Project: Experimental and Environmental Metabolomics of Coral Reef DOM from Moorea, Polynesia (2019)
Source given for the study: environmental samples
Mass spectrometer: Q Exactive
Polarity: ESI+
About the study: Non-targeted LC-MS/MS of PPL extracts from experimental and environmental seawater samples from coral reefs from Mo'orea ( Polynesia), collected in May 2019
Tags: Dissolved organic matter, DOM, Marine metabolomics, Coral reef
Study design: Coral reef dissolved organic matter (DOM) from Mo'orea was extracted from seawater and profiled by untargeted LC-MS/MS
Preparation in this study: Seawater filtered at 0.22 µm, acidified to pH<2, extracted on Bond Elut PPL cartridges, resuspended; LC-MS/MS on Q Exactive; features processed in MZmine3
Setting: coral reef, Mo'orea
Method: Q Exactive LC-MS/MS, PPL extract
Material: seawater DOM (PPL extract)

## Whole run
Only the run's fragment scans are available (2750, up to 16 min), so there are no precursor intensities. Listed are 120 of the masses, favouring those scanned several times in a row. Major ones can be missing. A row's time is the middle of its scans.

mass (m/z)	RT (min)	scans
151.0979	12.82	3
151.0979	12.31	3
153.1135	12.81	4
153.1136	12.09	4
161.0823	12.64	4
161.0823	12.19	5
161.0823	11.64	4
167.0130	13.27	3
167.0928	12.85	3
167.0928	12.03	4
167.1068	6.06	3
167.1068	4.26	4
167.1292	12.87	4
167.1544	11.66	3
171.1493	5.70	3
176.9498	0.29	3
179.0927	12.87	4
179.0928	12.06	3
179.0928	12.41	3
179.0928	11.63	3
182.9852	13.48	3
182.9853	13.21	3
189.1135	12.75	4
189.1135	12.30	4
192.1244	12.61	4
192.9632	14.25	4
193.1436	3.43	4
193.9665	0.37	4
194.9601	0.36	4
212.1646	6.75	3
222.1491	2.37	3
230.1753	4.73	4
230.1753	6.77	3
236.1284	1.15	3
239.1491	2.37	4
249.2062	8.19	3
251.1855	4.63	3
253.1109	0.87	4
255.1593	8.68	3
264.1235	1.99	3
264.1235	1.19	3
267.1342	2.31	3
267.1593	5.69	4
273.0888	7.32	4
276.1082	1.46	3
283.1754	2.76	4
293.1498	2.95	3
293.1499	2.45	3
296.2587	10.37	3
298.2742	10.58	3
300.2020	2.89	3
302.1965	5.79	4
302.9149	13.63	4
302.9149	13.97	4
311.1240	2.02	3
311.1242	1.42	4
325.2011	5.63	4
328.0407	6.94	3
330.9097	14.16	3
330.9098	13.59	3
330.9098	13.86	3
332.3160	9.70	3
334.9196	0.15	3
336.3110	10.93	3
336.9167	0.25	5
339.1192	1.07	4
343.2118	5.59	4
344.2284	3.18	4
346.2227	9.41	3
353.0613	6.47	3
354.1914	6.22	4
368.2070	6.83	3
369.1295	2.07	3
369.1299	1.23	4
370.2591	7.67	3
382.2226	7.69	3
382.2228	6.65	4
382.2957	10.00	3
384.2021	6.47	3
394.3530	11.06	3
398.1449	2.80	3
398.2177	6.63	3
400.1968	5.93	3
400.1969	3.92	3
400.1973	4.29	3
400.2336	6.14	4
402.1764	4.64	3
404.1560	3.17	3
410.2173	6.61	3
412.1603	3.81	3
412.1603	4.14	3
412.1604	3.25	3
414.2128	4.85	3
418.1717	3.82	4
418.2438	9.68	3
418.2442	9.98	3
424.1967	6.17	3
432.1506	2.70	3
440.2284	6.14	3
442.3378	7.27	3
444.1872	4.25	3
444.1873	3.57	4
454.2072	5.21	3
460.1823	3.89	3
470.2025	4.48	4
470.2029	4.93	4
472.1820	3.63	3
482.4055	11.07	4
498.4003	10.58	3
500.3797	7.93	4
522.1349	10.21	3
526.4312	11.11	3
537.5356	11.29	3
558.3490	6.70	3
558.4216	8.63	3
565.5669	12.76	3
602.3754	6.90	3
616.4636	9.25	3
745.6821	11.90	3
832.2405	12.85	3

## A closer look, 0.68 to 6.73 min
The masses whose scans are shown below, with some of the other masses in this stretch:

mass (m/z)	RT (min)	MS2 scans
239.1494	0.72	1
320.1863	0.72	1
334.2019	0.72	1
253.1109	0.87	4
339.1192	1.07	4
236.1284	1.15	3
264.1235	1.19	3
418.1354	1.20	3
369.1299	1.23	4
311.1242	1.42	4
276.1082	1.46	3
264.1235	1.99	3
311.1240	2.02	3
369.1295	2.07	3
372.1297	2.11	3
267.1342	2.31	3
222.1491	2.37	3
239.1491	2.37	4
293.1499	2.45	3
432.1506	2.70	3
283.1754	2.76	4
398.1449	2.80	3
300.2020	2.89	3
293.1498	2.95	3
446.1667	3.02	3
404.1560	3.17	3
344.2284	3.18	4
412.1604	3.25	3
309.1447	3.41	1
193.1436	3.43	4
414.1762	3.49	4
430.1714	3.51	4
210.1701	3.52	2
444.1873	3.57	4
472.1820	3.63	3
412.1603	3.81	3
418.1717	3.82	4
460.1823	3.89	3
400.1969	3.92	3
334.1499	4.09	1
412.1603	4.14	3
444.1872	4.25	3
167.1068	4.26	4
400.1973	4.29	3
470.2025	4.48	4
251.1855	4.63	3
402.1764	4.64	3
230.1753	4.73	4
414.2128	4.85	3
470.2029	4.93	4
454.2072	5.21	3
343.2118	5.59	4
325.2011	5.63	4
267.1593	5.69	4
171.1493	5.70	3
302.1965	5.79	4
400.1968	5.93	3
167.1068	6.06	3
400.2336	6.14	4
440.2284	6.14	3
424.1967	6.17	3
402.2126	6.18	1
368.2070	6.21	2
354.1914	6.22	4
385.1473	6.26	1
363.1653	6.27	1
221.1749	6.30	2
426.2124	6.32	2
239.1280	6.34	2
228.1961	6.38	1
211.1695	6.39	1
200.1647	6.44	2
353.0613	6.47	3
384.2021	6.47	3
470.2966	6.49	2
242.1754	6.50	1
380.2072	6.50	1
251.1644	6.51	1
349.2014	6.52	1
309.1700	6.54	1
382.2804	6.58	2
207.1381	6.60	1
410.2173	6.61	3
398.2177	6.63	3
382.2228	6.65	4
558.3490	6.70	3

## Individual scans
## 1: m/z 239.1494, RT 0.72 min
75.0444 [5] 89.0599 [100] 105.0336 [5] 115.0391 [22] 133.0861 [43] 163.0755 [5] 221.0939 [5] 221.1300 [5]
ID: Likely pentaethylene glycol, OCCOCCOCCOCCOCCO (C10H22O6, [M+H]+).
Ranked candidates for C10H22O6 [M+H]+:
  pentaethylene glycol, OCCOCCOCCOCCOCCO: 85%
  other: 15%
Annotated peaks:
  133.0861: C6H13O3+
  115.0391: C5H7O3+
  105.0336: C7H5O+
  89.0599: C4H9O2+
  75.0444: C3H7O2+

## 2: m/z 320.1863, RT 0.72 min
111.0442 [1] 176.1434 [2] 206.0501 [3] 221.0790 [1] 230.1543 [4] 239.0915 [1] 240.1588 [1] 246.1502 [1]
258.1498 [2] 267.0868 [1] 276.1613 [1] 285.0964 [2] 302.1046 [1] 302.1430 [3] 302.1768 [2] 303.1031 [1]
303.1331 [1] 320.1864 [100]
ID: Ion formula probably C18H26NO4+. A better scan would help confirm this.

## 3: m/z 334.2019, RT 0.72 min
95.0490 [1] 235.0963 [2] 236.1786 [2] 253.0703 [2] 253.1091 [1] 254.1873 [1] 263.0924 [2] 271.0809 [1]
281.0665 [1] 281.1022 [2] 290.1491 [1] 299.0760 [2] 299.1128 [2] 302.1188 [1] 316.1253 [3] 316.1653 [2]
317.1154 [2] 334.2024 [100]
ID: Ion formula probably C19H28NO4+. A better scan would help confirm this.

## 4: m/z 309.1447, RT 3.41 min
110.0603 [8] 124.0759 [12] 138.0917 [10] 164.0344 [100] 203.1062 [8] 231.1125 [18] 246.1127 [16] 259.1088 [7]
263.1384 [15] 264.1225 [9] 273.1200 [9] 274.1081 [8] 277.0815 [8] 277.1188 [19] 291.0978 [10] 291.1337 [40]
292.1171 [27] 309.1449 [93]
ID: Ion formula C15H21N2O5+; adduct and structure open.
Annotated peaks:
  309.1449: precursor
  291.1337: C15H19N2O4+ (H2O lost)
  277.1188: C14H17N2O4+ (CH4O lost)
  274.1081: C15H16NO4+ (H2O + NH3 lost)
  264.1225: C14H18NO4+ (CH3NO lost)
  263.1384: C14H19N2O3+ (CH2O2 lost)
  259.1088: C14H15N2O3+
  246.1127: C14H16NO3+ (CH5NO2 lost)
  231.1125: C13H15N2O2+ (C2H6O3 lost)
  203.1062: C13H15O2+
  164.0344: C8H6NO3+
  138.0917: C8H12NO+
  124.0759: C7H10NO+
  110.0603: C6H8NO+

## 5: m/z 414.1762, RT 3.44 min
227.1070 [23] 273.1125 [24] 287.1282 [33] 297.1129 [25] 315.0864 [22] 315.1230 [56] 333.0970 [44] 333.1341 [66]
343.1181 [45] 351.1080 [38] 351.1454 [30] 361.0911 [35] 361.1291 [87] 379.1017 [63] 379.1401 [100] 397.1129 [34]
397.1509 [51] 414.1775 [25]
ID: C19H28NO9+; most likely C19H24O9 as [M+NH4]+. No structure assigned.
Annotated peaks:
  414.1775: precursor
  397.1509: C19H25O9+ (NH3 lost)
  379.1401: C19H23O8+ (H2O + NH3 lost)
  361.1291: C19H21O7+ (2 H2O + NH3 lost)
  351.1080: C17H19O8+
  343.1181: C19H19O6+
  333.1341: C18H21O6+
  333.0970: C17H17O7+
  315.1230: C18H19O5+
  315.0864: C17H15O6+
  297.1129: C18H17O4+
  287.1282: C17H19O4+
  273.1125: C16H17O4+
  227.1070: C15H15O2+

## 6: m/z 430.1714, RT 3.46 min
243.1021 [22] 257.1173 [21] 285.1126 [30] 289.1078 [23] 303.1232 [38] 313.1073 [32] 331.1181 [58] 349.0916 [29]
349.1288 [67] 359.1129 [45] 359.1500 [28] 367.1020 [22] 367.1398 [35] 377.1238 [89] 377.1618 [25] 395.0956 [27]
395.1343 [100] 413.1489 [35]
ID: C19H28NO10+; most likely C19H24O10 as [M+NH4]+. No structure assigned.
Annotated peaks:
  395.1343: C19H23O9+ (H2O + NH3 lost)
  377.1238: C19H21O8+ (2 H2O + NH3 lost)
  367.1398: C18H23O8+ (CH5NO2 lost)
  367.1020: C17H19O9+
  359.1129: C19H19O7+
  349.1288: C18H21O7+
  349.0916: C17H17O8+
  331.1181: C18H19O6+
  313.1073: C18H17O5+
  303.1232: C17H19O5+
  289.1078: C16H17O5+
  285.1126: C17H17O4+
  257.1173: C16H17O3+

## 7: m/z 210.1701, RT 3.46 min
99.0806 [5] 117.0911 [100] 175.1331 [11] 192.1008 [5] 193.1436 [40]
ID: C9H24NO4+; most likely C9H20O4 as [M+NH4]+. No structure assigned. Class: Organooxygen compounds.
Ranked candidates for C9H20O4 [M+NH4]+:
  1-[2-(2-hydroxypropoxy)propoxy]propan-2-ol, CC(O)COCC(C)OCC(C)O: 12%
  3-[3-(3-hydroxypropoxy)propoxy]propan-1-ol, OCCCOCCCOCCCO: 8%
  other: 80%
Annotated peaks:
  193.1436: C9H21O4+ (NH3 lost)
  175.1331: C9H19O3+ (H2O + NH3 lost)
  117.0911: C6H13O2+
  99.0806: C6H11O+

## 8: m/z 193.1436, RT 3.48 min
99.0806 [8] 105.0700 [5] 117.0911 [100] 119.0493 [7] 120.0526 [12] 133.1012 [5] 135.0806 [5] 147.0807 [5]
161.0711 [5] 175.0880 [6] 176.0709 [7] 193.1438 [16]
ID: C9H21O4+; most likely C9H20O4 as [M+H]+. No structure assigned.
Annotated peaks:
  193.1438: precursor
  117.0911: C6H13O2+ (C3H8O2 lost)
  105.0700: C8H9+
  99.0806: C6H11O+

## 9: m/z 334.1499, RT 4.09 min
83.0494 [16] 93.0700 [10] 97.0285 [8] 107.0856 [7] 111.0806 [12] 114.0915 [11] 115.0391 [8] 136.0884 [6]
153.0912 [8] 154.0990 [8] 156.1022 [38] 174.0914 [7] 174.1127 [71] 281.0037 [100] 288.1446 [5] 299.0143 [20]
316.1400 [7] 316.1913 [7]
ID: Ion formula C14H24NO8+; adduct and structure open. A better scan would help confirm this.
Annotated peaks:
  316.1400: C14H22NO7+ (H2O lost)
  288.1446: C13H22NO6+ (CH2O2 lost)
  174.1127: C8H16NO3+
  174.0914: C11H12NO+
  156.1022: C8H14NO2+
  153.0912: C9H13O2+
  115.0391: C5H7O3+
  114.0915: C6H12NO+
  111.0806: C7H11O+
  107.0856: C8H11+
  97.0285: C5H5O2+
  93.0700: C7H9+
  83.0494: C5H7O+

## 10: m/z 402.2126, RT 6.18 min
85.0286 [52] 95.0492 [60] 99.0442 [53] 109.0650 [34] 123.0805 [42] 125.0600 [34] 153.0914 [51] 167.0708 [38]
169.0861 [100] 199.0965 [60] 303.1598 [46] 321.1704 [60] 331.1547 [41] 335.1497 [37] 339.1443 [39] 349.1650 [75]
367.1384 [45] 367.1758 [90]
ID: C19H32NO8+; most likely C19H28O8 as [M+NH4]+. No structure assigned.
Annotated peaks:
  367.1758: C19H27O7+ (H2O + NH3 lost)
  349.1650: C19H25O6+ (2 H2O + NH3 lost)
  339.1443: C17H23O7+
  335.1497: C18H23O6+
  331.1547: C19H23O5+
  321.1704: C18H25O5+
  303.1598: C18H23O4+
  199.0965: C10H15O4+
  169.0861: C9H13O3+
  167.0708: C9H11O3+
  153.0914: C9H13O2+
  125.0600: C7H9O2+
  123.0805: C8H11O+
  109.0650: C7H9O+
  99.0442: C5H7O2+
  95.0492: C6H7O+
  85.0286: C4H5O2+

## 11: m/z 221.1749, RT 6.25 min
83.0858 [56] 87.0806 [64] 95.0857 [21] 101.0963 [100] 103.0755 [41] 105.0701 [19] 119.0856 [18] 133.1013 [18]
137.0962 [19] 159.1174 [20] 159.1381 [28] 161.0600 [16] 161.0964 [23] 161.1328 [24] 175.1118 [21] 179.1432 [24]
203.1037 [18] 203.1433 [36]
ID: C11H25O4+; most likely C11H24O4 as [M+H]+. No structure assigned.
Annotated peaks:
  159.1381: C9H19O2+ (C2H6O2 lost)
  137.0962: C9H13O+
  133.1013: C10H13+
  119.0856: C9H11+
  105.0701: C8H9+
  103.0755: C5H11O2+
  101.0963: C6H13O+
  95.0857: C7H11+
  87.0806: C5H11O+
  83.0858: C6H11+

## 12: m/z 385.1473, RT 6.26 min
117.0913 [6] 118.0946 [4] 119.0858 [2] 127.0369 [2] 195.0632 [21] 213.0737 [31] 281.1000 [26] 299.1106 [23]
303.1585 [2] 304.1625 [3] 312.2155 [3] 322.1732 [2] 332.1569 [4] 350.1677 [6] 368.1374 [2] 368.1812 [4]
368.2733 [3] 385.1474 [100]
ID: [M+Na]+ of C16H26O9; a weak lead is CC(O)CC(=O)OC(C)CC(=O)OC(C)CC(=O)OC(C)CC(=O)O or something close to it.
Ranked candidates for C16H26O9 [M+Na]+:
  CC(O)CC(=O)OC(C)CC(=O)OC(C)CC(=O)OC(C)CC(=O)O: 40%
  other: 60%
Annotated peaks:
  385.1474: precursor
  299.1106: C12H20NaO7+ (C4H6O2 lost)
  281.1000: C12H18NaO6+
  213.0737: C8H14NaO5+
  195.0632: C8H12NaO4+
  127.0369: C4H8NaO3+
  119.0858: C9H11+
  117.0913: C6H13O2+

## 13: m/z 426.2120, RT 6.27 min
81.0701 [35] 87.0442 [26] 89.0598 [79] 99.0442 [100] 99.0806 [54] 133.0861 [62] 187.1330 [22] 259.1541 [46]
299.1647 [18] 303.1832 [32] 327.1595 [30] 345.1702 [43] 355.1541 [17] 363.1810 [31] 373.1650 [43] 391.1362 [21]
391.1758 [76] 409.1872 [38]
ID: Ion formula C21H32NO8+; adduct and structure open.
Annotated peaks:
  409.1872: C21H29O8+ (NH3 lost)
  391.1758: C21H27O7+ (H2O + NH3 lost)
  373.1650: C21H25O6+ (2 H2O + NH3 lost)
  363.1810: C20H27O6+ (CH5NO2 lost)
  355.1541: C21H23O5+
  345.1702: C20H25O5+
  327.1595: C20H23O4+
  303.1832: C18H25NO3+•
  299.1647: C19H23O3+
  259.1541: C13H23O5+
  187.1330: C10H19O3+
  133.0861: C6H13O3+
  99.0806: C6H11O+
  99.0442: C5H7O2+
  89.0598: C4H9O2+
  87.0442: C4H7O2+
  81.0701: C6H9+

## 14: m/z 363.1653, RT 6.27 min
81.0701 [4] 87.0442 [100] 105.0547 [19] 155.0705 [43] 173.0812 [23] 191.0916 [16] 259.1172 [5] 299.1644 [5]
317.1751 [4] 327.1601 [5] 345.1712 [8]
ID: Comes out with scan 12, and together they fit one molecule, C16H26O9, as [M+Na]+ there and [M+H]+ here. The ion is then C16H27O9+.
Ranked candidates for C16H26O9 [M+H]+:
  CC(O)CC(=O)OC(C)CC(=O)OC(C)CC(=O)OC(C)CC(=O)O: 50%
  other: 50%
Annotated peaks:
  259.1172: C12H19O6+
  191.0916: C8H15O5+
  173.0812: C8H13O4+
  155.0705: C8H11O3+
  105.0547: C4H9O3+
  87.0442: C4H7O2+
  81.0701: C6H9+

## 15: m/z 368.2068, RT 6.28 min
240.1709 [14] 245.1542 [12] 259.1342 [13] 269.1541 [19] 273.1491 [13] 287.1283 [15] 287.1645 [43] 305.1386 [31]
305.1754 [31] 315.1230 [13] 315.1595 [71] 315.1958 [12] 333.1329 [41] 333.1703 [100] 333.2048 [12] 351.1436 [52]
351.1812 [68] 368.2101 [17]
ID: C19H30NO6+; most likely C19H26O6 as [M+NH4]+. No structure assigned.
Annotated peaks:
  368.2101: precursor
  351.1812: C19H27O6+ (NH3 lost)
  333.1703: C19H25O5+ (H2O + NH3 lost)
  315.1595: C19H23O4+ (2 H2O + NH3 lost)
  305.1754: C18H25O4+ (CH5NO2 lost)
  305.1386: C17H21O5+
  287.1645: C18H23O3+
  287.1283: C17H19O4+
  273.1491: C17H21O3+
  269.1541: C18H21O2+
  245.1542: C16H21O2+

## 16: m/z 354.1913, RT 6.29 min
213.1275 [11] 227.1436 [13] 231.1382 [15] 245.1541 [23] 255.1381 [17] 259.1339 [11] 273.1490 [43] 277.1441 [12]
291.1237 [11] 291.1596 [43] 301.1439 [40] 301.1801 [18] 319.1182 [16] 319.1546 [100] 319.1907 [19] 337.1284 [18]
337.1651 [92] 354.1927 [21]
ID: C18H28NO6+; most likely C18H24O6 as [M+NH4]+. No structure assigned.
Annotated peaks:
  354.1927: precursor
  337.1651: C18H25O6+ (NH3 lost)
  319.1546: C18H23O5+ (H2O + NH3 lost)
  301.1439: C18H21O4+ (2 H2O + NH3 lost)
  291.1596: C17H23O4+ (CH5NO2 lost)
  291.1237: C16H19O5+
  277.1441: C16H21O4+ (C2H7NO2 lost)
  273.1490: C17H21O3+
  259.1339: C16H19O3+
  255.1381: C17H19O2+
  245.1541: C16H21O2+
  231.1382: C15H19O2+
  227.1436: C16H19O+
  213.1275: C15H17O+

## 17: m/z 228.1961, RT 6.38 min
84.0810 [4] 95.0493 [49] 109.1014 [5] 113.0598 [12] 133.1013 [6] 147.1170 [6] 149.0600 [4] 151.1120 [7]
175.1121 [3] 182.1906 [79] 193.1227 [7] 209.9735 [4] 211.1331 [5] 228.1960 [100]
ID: C13H26NO2+; most likely C13H25NO2 as [M+H]+. No structure assigned. Class: Carboxylic acids and derivatives.
Annotated peaks:
  228.1960: precursor
  182.1906: C12H24N+ (CH2O2 lost)
  151.1120: C10H15O+
  147.1170: C11H15+
  133.1013: C10H13+
  113.0598: C6H9O2+
  109.1014: C8H13+
  95.0493: C6H7O+
  84.0810: C5H10N+

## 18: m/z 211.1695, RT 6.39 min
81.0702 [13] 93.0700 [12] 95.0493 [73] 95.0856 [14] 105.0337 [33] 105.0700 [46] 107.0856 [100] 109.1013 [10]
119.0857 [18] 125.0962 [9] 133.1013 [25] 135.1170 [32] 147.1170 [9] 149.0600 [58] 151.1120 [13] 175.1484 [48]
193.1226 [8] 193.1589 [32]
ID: C13H23O2+; most likely C13H22O2 as [M+H]+. No structure assigned.
Annotated peaks:
  193.1589: C13H21O+ (H2O lost)
  175.1484: C13H19+ (2 H2O lost)
  151.1120: C10H15O+ (C3H8O lost)
  147.1170: C11H15+
  135.1170: C10H15+ (C3H8O2 lost)
  133.1013: C10H13+
  125.0962: C8H13O+ (C5H10O lost)
  109.1013: C8H13+
  107.0856: C8H11+
  105.0700: C8H9+
  95.0856: C7H11+
  95.0493: C6H7O+
  93.0700: C7H9+
  81.0702: C6H9+

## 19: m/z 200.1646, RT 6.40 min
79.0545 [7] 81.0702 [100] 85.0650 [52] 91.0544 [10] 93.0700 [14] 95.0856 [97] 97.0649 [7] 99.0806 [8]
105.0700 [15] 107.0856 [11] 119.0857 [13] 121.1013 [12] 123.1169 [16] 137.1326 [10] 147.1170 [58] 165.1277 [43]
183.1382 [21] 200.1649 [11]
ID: Ion formula C11H22NO2+; adduct and structure open.
Annotated peaks:
  200.1649: precursor
  183.1382: C11H19O2+ (NH3 lost)
  165.1277: C11H17O+ (H2O + NH3 lost)
  147.1170: C11H15+ (2 H2O + NH3 lost)
  137.1326: C10H17+ (CH5NO2 lost)
  123.1169: C9H15+ (C2H7NO2 lost)
  121.1013: C9H13+
  119.0857: C9H11+
  107.0856: C8H11+
  105.0700: C8H9+
  99.0806: C6H11O+
  97.0649: C6H9O+
  95.0856: C7H11+
  93.0700: C7H9+
  91.0544: C7H7+
  85.0650: C5H9O+
  81.0702: C6H9+
  79.0545: C6H7+

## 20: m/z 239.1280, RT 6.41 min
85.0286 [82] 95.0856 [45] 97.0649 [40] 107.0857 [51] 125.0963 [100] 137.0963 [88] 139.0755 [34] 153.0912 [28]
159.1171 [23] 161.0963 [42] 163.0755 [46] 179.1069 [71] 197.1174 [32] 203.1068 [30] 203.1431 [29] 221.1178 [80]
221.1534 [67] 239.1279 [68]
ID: C13H19O4+; most likely C13H18O4 as [M+H]+. No structure assigned.
Annotated peaks:
  239.1279: precursor
  221.1178: C13H17O3+ (H2O lost)
  203.1068: C13H15O2+ (2 H2O lost)
  197.1174: C11H17O3+ (C2H2O lost)
  179.1069: C11H15O2+ (C2H4O2 lost)
  163.0755: C10H11O2+ (C3H8O2 lost)
  161.0963: C11H13O+ (C2H6O3 lost)
  159.1171: C12H15+ (CH4O4 lost)
  153.0912: C9H13O2+ (C4H6O2 lost)
  139.0755: C8H11O2+
  137.0963: C9H13O+
  125.0963: C8H13O+
  107.0857: C8H11+
  97.0649: C6H9O+
  95.0856: C7H11+
  85.0286: C4H5O2+

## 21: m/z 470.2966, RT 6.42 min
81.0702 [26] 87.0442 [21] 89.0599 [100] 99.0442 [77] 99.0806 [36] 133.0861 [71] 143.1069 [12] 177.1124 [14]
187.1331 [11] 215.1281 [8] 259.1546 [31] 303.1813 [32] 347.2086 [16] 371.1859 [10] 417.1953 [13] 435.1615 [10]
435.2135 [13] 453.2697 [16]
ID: C21H44NO10+; most likely C21H40O10 as [M+NH4]+. No structure assigned.
Annotated peaks:
  453.2697: C21H41O10+ (NH3 lost)
  215.1281: C11H19O4+
  187.1331: C10H19O3+
  177.1124: C8H17O4+
  143.1069: C8H15O2+
  133.0861: C6H13O3+
  99.0806: C6H11O+
  99.0442: C5H7O2+
  89.0599: C4H9O2+
  87.0442: C4H7O2+
  81.0702: C6H9+

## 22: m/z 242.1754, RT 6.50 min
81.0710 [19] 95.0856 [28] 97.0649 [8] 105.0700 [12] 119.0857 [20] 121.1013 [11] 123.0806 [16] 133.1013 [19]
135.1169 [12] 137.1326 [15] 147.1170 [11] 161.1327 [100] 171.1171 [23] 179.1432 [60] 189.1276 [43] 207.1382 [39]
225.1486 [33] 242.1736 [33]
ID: Ion formula C13H24NO3+; adduct and structure open.
Annotated peaks:
  242.1736: precursor
  225.1486: C13H21O3+ (NH3 lost)
  207.1382: C13H19O2+ (H2O + NH3 lost)
  189.1276: C13H17O+ (2 H2O + NH3 lost)
  179.1432: C12H19O+ (CH5NO2 lost)
  171.1171: C13H15+
  161.1327: C12H17+
  147.1170: C11H15+
  137.1326: C10H17+
  135.1169: C10H15+
  133.1013: C10H13+
  123.0806: C8H11O+
  121.1013: C9H13+
  119.0857: C9H11+
  105.0700: C8H9+
  97.0649: C6H9O+
  95.0856: C7H11+

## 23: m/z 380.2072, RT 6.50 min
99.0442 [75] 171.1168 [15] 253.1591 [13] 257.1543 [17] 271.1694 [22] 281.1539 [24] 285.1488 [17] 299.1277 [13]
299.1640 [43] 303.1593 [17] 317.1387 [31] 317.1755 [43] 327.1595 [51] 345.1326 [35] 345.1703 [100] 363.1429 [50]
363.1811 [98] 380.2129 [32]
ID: C20H30NO6+; most likely C20H26O6 as [M+NH4]+. No structure assigned.
Annotated peaks:
  363.1811: C20H27O6+ (NH3 lost)
  345.1703: C20H25O5+ (H2O + NH3 lost)
  327.1595: C20H23O4+ (2 H2O + NH3 lost)
  317.1755: C19H25O4+ (CH5NO2 lost)
  317.1387: C18H21O5+
  303.1593: C18H23O4+ (C2H7NO2 lost)
  299.1640: C19H23O3+
  299.1277: C18H19O4+
  285.1488: C18H21O3+
  281.1539: C19H21O2+
  271.1694: C18H23O2+
  257.1543: C17H21O2+
  253.1591: C18H21O+
  171.1168: C13H15+
  99.0442: C5H7O2+

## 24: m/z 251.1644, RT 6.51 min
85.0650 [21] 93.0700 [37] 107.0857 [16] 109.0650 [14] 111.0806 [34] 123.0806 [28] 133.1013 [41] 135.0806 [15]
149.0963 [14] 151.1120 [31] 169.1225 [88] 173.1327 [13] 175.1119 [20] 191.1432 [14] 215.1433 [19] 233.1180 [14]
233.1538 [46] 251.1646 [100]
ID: Ion formula C15H23O3+; adduct and structure open.
Annotated peaks:
  251.1646: precursor
  233.1538: C15H21O2+ (H2O lost)
  215.1433: C15H19O+ (2 H2O lost)
  191.1432: C13H19O+ (C2H4O2 lost)
  175.1119: C12H15O+ (C3H8O2 lost)
  173.1327: C13H17+ (C2H6O3 lost)
  169.1225: C10H17O2+ (C5H6O lost)
  151.1120: C10H15O+
  149.0963: C10H13O+
  135.0806: C9H11O+
  133.1013: C10H13+
  123.0806: C8H11O+
  111.0806: C7H11O+
  109.0650: C7H9O+
  107.0857: C8H11+
  93.0700: C7H9+
  85.0650: C5H9O+

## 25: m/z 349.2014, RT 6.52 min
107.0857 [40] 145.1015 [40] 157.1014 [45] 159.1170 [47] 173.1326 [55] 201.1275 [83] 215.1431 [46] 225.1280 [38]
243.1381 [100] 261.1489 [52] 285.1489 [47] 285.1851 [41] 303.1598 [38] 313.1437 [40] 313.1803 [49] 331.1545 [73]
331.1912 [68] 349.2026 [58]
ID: Ion formula C20H29O5+; adduct and structure open.
Annotated peaks:
  349.2026: precursor
  331.1912: C20H27O4+ (H2O lost)
  313.1803: C20H25O3+ (2 H2O lost)
  303.1598: C18H23O4+ (C2H6O lost)
  285.1851: C19H25O2+ (CH2O2 + H2O lost)
  285.1489: C18H21O3+
  261.1489: C16H21O3+ (C4H8O2 lost)
  243.1381: C16H19O2+
  215.1431: C15H19O+
  201.1275: C14H17O+
  173.1326: C13H17+
  159.1170: C12H15+
  157.1014: C12H13+
  145.1015: C11H13+
  107.0857: C8H11+

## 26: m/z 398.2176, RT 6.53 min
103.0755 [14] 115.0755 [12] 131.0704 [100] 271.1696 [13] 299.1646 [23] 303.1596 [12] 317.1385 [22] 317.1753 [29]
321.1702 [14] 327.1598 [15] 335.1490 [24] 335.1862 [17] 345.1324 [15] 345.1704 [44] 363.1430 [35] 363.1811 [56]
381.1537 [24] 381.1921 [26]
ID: C20H32NO7+; most likely C20H28O7 as [M+NH4]+. No structure assigned.
Annotated peaks:
  381.1921: C20H29O7+ (NH3 lost)
  363.1811: C20H27O6+ (H2O + NH3 lost)
  345.1704: C20H25O5+ (2 H2O + NH3 lost)
  335.1862: C19H27O5+ (CH5NO2 lost)
  335.1490: C18H23O6+
  327.1598: C20H23O4+
  321.1702: C18H25O5+ (C2H7NO2 lost)
  317.1753: C19H25O4+
  317.1385: C18H21O5+
  303.1596: C18H23O4+
  299.1646: C19H23O3+
  271.1696: C18H23O2+
  131.0704: C6H11O3+
  115.0755: C6H11O2+
  103.0755: C5H11O2+

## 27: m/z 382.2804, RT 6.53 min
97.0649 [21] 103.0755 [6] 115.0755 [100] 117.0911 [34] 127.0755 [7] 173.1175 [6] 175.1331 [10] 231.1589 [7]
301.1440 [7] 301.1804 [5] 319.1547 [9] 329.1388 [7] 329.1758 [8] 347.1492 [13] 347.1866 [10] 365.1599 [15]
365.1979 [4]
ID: C18H40NO7+; most likely C18H36O7 as [M+NH4]+. No structure assigned.
Annotated peaks:
  175.1331: C9H19O3+
  173.1175: C9H17O3+
  127.0755: C7H11O2+
  117.0911: C6H13O2+
  115.0755: C6H11O2+
  103.0755: C5H11O2+
  97.0649: C6H9O+

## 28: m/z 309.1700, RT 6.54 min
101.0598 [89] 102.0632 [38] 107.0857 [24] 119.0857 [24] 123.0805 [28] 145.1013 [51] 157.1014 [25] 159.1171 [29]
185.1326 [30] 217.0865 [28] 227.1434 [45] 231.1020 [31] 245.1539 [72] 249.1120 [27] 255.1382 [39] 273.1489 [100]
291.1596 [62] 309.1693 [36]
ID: C17H25O5+; most likely C17H24O5 as [M+H]+. No structure assigned.
Annotated peaks:
  309.1693: precursor
  291.1596: C17H23O4+ (H2O lost)
  273.1489: C17H21O3+ (2 H2O lost)
  255.1382: C17H19O2+ (3 H2O lost)
  249.1120: C14H17O4+ (C3H8O lost)
  245.1539: C16H21O2+ (CH2O2 + H2O lost)
  231.1020: C14H15O3+
  227.1434: C16H19O+
  185.1326: C14H17+
  159.1171: C12H15+
  157.1014: C12H13+
  145.1013: C11H13+
  123.0805: C8H11O+
  119.0857: C9H11+
  107.0857: C8H11+
  101.0598: C5H9O2+

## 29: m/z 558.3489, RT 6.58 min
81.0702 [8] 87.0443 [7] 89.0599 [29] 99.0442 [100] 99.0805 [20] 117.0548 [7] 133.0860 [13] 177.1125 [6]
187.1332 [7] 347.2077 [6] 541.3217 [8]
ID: C25H52NO12+; most likely C25H48O12 as [M+NH4]+. No structure assigned.
Annotated peaks:
  541.3217: C25H49O12+ (NH3 lost)
  187.1332: C10H19O3+
  177.1125: C8H17O4+
  133.0860: C6H13O3+
  117.0548: C5H9O3+
  99.0805: C6H11O+
  99.0442: C5H7O2+
  89.0599: C4H9O2+
  87.0443: C4H7O2+
  81.0702: C6H9+

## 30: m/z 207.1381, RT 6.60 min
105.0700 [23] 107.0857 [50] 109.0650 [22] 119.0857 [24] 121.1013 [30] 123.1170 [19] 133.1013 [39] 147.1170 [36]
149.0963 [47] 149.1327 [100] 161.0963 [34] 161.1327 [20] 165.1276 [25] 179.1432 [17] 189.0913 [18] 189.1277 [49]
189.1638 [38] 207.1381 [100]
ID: Ion formula C13H19O2+; adduct and structure open.
Annotated peaks:
  207.1381: precursor
  189.1277: C13H17O+ (H2O lost)
  179.1432: C12H19O+ (CO lost)
  165.1276: C11H17O+ (C2H2O lost)
  161.1327: C12H17+ (CH2O2 lost)
  161.0963: C11H13O+ (C2H6O lost)
  149.1327: C11H17+ (C2H2O2 lost)
  149.0963: C10H13O+ (C3H6O lost)
  147.1170: C11H15+ (C2H4O2 lost)
  133.1013: C10H13+ (C3H6O2 lost)
  123.1170: C9H15+ (C4H4O2 lost)
  121.1013: C9H13+ (C4H6O2 lost)
  119.0857: C9H11+ (C4H8O2 lost)
  109.0650: C7H9O+ (C6H10O lost)
  107.0857: C8H11+
  105.0700: C8H9+

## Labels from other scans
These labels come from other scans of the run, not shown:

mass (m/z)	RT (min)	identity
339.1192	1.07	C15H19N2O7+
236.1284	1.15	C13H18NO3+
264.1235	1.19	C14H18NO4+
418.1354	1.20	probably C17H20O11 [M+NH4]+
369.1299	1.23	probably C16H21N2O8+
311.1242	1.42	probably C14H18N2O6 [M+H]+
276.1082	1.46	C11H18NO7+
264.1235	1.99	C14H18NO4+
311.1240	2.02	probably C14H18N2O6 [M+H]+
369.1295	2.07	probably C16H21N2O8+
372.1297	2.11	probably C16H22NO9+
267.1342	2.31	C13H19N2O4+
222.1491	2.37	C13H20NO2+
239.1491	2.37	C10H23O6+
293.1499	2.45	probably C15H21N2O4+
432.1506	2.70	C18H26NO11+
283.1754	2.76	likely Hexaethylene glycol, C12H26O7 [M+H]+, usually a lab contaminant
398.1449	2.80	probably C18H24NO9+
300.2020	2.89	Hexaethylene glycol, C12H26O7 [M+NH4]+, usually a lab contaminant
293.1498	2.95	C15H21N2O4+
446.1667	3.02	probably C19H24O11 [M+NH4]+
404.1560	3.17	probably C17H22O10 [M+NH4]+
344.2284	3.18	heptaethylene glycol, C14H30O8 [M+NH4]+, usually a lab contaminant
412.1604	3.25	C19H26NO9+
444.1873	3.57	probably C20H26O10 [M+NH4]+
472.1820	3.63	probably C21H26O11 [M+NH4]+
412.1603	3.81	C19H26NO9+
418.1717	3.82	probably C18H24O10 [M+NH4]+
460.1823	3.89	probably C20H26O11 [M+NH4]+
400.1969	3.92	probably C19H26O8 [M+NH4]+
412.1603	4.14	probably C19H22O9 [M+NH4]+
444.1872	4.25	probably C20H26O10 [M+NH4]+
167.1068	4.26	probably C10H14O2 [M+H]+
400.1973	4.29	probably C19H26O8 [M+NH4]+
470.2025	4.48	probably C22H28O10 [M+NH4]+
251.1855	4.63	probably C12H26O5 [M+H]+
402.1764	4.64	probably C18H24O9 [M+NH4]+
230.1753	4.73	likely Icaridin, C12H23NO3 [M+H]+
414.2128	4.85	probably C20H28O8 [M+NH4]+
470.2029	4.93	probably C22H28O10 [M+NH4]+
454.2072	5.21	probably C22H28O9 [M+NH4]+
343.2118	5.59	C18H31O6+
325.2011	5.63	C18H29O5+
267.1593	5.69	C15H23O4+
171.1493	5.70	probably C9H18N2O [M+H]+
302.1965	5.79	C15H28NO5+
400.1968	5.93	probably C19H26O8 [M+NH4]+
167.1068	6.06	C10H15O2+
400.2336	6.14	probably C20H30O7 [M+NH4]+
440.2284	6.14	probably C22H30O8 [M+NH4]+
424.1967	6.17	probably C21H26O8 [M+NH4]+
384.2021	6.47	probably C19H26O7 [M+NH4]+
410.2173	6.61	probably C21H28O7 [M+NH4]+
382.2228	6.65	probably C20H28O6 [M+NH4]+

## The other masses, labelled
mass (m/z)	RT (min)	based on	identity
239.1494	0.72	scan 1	likely pentaethylene glycol, C10H22O6 [M+H]+, usually a lab contaminant
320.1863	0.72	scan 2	tentatively C18H26NO4+
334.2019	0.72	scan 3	tentatively C19H28NO4+
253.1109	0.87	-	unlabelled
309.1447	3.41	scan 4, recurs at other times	C15H21N2O5+ (perhaps background, or a peak's tail)
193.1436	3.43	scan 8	probably C9H20O4 [M+H]+
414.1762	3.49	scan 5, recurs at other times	probably C19H24O9 [M+NH4]+ (perhaps background, or a peak's tail)
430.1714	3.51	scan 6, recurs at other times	probably C19H24O10 [M+NH4]+ (perhaps background, or a peak's tail)
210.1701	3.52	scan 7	probably C9H20O4 [M+NH4]+
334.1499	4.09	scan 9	probably C14H24NO8+
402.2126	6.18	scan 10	probably C19H28O8 [M+NH4]+
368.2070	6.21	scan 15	probably C19H26O6 [M+NH4]+
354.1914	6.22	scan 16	probably C18H24O6 [M+NH4]+
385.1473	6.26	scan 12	tentatively CC(O)CC(=O)OC(C)CC(=O)OC(C)CC(=O)OC(C)CC(=O)O or an isomer, C16H26O9 [M+Na]+
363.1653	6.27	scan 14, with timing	probably [M+H]+ of the molecule that gives 385.1473 (C16H26O9)
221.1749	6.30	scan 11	probably C11H24O4 [M+H]+
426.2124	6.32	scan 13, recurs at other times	C21H32NO8+ (perhaps background, or a peak's tail)
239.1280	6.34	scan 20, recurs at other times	probably C13H18O4 [M+H]+ (perhaps background, or a peak's tail)
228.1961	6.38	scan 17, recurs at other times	probably C13H25NO2 [M+H]+ (perhaps background, or a peak's tail)
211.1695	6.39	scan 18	probably C13H22O2 [M+H]+
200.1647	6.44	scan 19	C11H22NO2+
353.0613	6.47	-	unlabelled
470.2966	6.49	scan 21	probably C21H40O10 [M+NH4]+, in a PEG-type series, so probably a contaminant
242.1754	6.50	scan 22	C13H24NO3+
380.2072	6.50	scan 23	probably C20H26O6 [M+NH4]+
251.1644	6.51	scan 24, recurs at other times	C15H23O3+ (perhaps background, or a peak's tail)
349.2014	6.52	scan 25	C20H29O5+
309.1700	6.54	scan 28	probably C17H24O5 [M+H]+
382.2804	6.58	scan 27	probably C18H36O7 [M+NH4]+
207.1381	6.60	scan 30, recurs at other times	C13H19O2+ (perhaps background, or a peak's tail)
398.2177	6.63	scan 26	probably C20H28O7 [M+NH4]+
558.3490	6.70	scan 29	probably C25H48O12 [M+NH4]+, in a PEG-type series, so probably a contaminant

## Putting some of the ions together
- At 6.26 min, 2 masses probably come from one molecule, tentatively CC(O)CC(=O)OC(C)CC(=O)OC(C)CC(=O)OC(C)CC(=O)O or an isomer (C16H26O9): 385.1473 [M+Na]+ and 363.1653 [M+H]+.